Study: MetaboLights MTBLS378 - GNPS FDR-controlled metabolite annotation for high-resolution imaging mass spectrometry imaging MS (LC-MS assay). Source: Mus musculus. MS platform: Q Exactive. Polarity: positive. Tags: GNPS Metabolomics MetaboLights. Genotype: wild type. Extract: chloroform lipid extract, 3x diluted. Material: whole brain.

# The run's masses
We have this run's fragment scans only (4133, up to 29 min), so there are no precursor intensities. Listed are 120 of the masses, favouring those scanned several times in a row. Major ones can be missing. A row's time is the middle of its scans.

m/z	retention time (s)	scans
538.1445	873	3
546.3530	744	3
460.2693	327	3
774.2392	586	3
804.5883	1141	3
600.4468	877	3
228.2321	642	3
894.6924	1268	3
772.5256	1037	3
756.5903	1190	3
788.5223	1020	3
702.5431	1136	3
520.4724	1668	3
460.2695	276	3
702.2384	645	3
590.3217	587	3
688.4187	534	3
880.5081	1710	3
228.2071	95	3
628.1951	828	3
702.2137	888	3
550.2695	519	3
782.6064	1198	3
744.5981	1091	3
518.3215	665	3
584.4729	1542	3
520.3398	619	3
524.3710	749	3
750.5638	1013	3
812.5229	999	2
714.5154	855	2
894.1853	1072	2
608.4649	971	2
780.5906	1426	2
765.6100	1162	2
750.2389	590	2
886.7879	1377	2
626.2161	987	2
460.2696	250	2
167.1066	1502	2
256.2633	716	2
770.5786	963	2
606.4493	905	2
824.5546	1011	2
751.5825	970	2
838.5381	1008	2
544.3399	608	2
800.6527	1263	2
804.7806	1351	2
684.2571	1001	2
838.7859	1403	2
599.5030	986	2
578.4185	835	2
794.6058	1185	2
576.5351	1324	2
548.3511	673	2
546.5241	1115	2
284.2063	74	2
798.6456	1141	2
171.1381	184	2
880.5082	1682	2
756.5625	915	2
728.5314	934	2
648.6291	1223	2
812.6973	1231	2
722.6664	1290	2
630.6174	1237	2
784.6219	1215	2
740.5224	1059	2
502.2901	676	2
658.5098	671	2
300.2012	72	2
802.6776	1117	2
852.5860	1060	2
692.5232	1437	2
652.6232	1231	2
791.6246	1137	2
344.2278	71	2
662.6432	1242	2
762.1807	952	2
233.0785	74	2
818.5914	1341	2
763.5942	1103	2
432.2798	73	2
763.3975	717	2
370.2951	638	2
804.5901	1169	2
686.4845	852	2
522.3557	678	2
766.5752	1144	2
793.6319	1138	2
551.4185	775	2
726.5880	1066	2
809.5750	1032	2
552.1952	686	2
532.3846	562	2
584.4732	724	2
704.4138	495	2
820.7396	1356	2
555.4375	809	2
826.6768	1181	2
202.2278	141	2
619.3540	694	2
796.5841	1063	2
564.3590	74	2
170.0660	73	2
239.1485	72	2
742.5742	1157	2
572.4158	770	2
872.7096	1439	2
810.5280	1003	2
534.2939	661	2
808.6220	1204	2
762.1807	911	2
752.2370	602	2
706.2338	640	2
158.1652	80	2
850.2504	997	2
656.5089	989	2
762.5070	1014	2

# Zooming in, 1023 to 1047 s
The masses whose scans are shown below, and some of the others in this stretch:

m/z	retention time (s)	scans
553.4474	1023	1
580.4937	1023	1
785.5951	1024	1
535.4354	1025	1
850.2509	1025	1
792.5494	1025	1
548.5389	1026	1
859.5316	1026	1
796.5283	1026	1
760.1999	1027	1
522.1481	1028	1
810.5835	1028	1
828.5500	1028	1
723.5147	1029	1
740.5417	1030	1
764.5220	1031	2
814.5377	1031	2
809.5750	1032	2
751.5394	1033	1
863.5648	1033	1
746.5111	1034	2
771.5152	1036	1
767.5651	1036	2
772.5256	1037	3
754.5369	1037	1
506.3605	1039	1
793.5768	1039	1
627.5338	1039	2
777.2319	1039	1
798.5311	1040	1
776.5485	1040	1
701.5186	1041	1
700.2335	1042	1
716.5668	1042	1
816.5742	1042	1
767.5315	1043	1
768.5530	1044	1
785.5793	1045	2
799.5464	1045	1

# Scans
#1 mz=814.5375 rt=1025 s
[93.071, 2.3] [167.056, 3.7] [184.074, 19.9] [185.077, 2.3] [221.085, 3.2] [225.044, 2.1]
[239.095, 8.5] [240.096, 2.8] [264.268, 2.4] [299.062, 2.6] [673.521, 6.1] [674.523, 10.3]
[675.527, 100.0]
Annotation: Best ion formula, uncertain: C47H77NO8P+.
Annotated peaks:
673.521: C45H69O4+

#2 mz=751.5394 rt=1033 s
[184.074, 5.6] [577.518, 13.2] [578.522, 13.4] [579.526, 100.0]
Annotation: Best ion formula, uncertain: C40H78O10P+.

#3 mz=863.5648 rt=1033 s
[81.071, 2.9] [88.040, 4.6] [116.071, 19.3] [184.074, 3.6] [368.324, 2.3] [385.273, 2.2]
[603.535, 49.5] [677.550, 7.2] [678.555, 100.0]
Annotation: Best ion formula, uncertain: C48H81NO10P+. What was isolated is the M+1 isotope of that ion.

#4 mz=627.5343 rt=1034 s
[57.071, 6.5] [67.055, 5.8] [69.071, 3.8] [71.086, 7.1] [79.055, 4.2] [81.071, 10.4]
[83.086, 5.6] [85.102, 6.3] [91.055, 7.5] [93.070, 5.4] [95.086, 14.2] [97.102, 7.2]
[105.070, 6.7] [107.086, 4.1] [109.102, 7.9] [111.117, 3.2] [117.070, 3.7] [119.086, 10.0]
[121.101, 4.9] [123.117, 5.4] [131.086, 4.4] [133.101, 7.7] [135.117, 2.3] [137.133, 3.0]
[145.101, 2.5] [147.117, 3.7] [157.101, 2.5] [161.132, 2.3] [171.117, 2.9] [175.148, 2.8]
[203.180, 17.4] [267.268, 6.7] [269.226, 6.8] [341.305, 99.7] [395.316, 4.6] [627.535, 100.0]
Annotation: Best ion formula, uncertain: C41H71O4+.
Annotated peaks:
57.071: C4H9+
67.055: C5H7+
71.086: C5H11+
79.055: C6H7+
81.071: C6H9+
83.086: C6H11+
85.102: C6H13+
91.055: C7H7+
93.070: C7H9+
95.086: C7H11+
97.102: C7H13+
105.070: C8H9+
107.086: C8H11+
109.102: C8H13+
119.086: C9H11+
121.101: C9H13+
123.117: C9H15+
131.086: C10H11+
133.101: C10H13+
203.180: C15H23+
267.268: C18H35O+
269.226: C20H29+
341.305: C21H41O3+
395.316: C24H43O4+
627.535: precursor

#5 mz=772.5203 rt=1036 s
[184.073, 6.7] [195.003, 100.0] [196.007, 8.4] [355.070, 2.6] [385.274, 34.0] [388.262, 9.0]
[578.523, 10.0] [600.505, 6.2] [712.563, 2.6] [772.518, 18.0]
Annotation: Best ion formula, uncertain: C40H77NaO10P+.

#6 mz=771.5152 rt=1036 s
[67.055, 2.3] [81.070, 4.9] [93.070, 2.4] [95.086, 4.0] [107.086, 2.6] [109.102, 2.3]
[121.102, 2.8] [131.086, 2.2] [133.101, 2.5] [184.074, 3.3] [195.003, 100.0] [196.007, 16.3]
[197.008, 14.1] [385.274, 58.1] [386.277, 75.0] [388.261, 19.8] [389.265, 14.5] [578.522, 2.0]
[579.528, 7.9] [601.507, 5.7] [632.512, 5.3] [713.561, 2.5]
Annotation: Best ion formula, uncertain: C40H77NaO10P+.
Annotated peaks:
81.070: C6H9+
195.003: C3H9NaO6P+
385.274: C25H37O3+
388.261: C24H36O4+•
389.265: C22H38NaO4+

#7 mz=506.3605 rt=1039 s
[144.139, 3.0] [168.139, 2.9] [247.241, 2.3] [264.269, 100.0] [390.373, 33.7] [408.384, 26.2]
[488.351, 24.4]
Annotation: Likely the lipid CerP 26:1;O2 (C26H52NO6P, [M+H]+).
Annotated peaks:
264.269: C18H34N+
408.384: C26H50NO2+ loss of H3PO4
488.351: C26H51NO5P+ loss of H2O

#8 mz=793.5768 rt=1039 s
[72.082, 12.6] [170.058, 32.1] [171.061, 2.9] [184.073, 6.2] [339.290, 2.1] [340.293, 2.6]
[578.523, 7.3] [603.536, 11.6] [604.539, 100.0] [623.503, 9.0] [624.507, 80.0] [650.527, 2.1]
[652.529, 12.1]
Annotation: Best ion formula, uncertain: C42H83NO10P+. What was isolated is the M+1 isotope of that ion.

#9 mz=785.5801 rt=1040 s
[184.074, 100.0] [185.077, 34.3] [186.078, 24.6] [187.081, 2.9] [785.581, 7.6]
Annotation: Tentatively the lipid PE 38:4 (C43H78NO8P, [M+NH4]+). This ion alone may not settle the call.

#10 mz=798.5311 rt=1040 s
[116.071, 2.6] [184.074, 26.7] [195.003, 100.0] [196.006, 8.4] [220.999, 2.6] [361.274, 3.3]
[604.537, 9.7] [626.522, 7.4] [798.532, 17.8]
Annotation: Best ion formula, uncertain: C43H77NO10P+. A better scan would help confirm this. Some main peaks are unassigned, so the spectrum may be mixed.

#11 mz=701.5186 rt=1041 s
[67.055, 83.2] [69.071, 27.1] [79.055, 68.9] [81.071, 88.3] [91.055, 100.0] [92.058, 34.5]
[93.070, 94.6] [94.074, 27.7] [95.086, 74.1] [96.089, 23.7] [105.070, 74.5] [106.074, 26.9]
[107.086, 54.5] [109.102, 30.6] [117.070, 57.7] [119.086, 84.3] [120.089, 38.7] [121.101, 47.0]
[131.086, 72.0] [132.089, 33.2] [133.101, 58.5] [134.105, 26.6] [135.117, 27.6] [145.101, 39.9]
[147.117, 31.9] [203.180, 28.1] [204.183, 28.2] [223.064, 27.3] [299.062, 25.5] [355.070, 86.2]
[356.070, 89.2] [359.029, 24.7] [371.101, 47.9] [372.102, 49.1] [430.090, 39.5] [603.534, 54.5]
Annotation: Fragments with one fitting formula: 147.117 C11H15+, 145.101 C11H13+, 135.117 C10H15+, 133.101 C10H13+, 131.086 C10H11+, 121.101 C9H13+, 119.086 C9H11+, 117.070 C9H9+, 109.102 C8H13+, 107.086 C8H11+, 105.070 C8H9+, 95.086 C7H11+, 93.070 C7H9+, 91.055 C7H7+, 81.071 C6H9+, 79.055 C6H7+. Often a marker: 91.055 (benzyl or tropylium); isomers are possible.

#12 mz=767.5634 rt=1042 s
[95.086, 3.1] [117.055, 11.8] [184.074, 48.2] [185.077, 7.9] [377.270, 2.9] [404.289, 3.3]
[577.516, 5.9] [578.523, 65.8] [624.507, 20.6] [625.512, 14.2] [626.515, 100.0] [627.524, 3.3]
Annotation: Best ion formula, uncertain: C40H81NO10P+. What was isolated is the M+1 isotope of that ion.

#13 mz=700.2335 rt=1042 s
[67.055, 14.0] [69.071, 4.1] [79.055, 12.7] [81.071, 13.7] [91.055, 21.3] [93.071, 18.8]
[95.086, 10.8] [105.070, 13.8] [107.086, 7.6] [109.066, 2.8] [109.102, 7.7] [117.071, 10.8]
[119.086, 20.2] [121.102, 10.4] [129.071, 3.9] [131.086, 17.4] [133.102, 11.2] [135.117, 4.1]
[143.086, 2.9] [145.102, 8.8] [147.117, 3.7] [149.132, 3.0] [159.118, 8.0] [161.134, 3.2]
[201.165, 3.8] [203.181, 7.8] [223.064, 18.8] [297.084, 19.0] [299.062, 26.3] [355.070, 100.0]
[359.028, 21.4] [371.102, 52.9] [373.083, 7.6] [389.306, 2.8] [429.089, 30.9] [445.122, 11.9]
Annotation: Reads as siloxane background ion. A better scan would help confirm this.

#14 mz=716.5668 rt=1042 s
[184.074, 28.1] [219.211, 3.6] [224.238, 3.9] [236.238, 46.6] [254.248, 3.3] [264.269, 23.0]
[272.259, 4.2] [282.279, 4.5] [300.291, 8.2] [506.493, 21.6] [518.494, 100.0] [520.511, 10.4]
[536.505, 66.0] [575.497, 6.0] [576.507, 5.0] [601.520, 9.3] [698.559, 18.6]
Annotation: Ion C40H78NO9+, likely [M+H]+ of C40H77NO9; structure open. A better scan would help confirm this.
Annotated peaks:
236.238: C16H30N+
264.269: C18H34N+
272.259: C16H34NO2+
282.279: C18H36NO+
300.291: C18H38NO2+
506.493: C33H64NO2+
518.494: C34H64NO2+
520.511: C34H66NO2+
536.505: C34H66NO3+
601.520: C39H69O4+
698.559: C40H76NO8+ loss of H2O

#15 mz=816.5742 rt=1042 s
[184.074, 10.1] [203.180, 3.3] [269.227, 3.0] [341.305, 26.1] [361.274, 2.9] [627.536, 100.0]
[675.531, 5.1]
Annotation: PG 38:4, C44H79O10P, [M+NH4]+; phosphatidylglycerol (or its isomer BMP) by its class-specific fragments.
Annotated peaks:
341.305: C21H41O3+
627.536: C41H71O4+
675.531: C38H76O7P+

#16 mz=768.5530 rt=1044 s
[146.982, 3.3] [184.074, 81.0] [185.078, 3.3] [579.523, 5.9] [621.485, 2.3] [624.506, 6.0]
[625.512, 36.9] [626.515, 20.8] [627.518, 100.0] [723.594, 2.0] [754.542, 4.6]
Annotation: The ion is C43H79NO8P+. Class: Glycerophospholipids.
Annotated peaks:
754.542: C42H77NO8P+ loss of CH2

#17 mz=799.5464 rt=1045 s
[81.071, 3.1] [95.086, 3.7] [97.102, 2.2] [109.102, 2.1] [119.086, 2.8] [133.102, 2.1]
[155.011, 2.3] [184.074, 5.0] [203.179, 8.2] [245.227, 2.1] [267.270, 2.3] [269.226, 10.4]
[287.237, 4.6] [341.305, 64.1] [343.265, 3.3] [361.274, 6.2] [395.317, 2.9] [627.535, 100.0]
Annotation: Appears at about the same time as scan 15, and together they fit one molecule, C44H79O10P, as [M+NH4]+ there and [M+H]+ here. So this ion is probably C44H80O10P+.
Annotated peaks:
203.179: C15H23+
269.226: C20H29+
287.237: C20H31O+
341.305: C21H41O3+
361.274: C23H37O3+
627.535: C41H71O4+

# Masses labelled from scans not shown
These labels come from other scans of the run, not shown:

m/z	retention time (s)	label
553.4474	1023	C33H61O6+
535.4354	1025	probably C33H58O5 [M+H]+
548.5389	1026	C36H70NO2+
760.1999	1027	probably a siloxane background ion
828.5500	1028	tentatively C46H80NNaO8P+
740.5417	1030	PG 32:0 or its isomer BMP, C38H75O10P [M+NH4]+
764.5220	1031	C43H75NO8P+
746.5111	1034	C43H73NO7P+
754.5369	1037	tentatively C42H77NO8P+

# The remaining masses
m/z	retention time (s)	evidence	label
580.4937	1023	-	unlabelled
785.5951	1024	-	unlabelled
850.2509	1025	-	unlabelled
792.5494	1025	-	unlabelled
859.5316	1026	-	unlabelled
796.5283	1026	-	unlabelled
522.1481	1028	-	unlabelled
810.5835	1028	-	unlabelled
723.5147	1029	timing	probably [M+H]+ of the molecule that gives 740.5417 (PG 32:0 or its isomer BMP)
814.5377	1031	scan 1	tentatively C47H77NO8P+
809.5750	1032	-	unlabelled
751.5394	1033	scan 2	perhaps an isotope peak of C40H78O10P+
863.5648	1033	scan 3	perhaps an isotope peak of C48H81NO10P+
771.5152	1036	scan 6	tentatively C40H77NaO10P+
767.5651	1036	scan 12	perhaps an isotope peak of C40H81NO10P+
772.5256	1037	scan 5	perhaps an isotope peak of C40H77NaO10P+
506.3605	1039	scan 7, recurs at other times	likely CerP 26:1;O2, C26H52NO6P [M+H]+, often an added standard (perhaps background, or a peak's tail)
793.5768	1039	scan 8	perhaps an isotope peak of C42H83NO10P+
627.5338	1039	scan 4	tentatively C41H71O4+
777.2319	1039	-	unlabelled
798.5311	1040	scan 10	tentatively C43H77NO10P+ (the spectrum may be mixed)
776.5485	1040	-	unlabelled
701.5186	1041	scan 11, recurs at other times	unlabelled (perhaps background, or a peak's tail)
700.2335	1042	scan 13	probably a siloxane background ion
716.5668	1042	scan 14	probably C40H77NO9 [M+H]+
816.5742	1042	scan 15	PG 38:4 or its isomer BMP, C44H79O10P [M+NH4]+
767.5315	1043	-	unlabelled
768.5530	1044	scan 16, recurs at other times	C43H79NO8P+ (perhaps background, or a peak's tail)
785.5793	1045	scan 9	tentatively PE 38:4, C43H78NO8P [M+NH4]+
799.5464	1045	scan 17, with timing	probably [M+H]+ of the molecule that gives 816.5742 (PG 38:4 or its isomer BMP)

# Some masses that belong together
- At 1030 s, 2 masses probably come from one molecule, PG 32:0 or its isomer BMP (C38H75O10P): 740.5417 [M+NH4]+ and 723.5147 [M+H]+.
- At 1042 s, 2 masses probably come from one molecule, PG 38:4 or its isomer BMP (C44H79O10P): 816.5742 [M+NH4]+ and 799.5464 [M+H]+.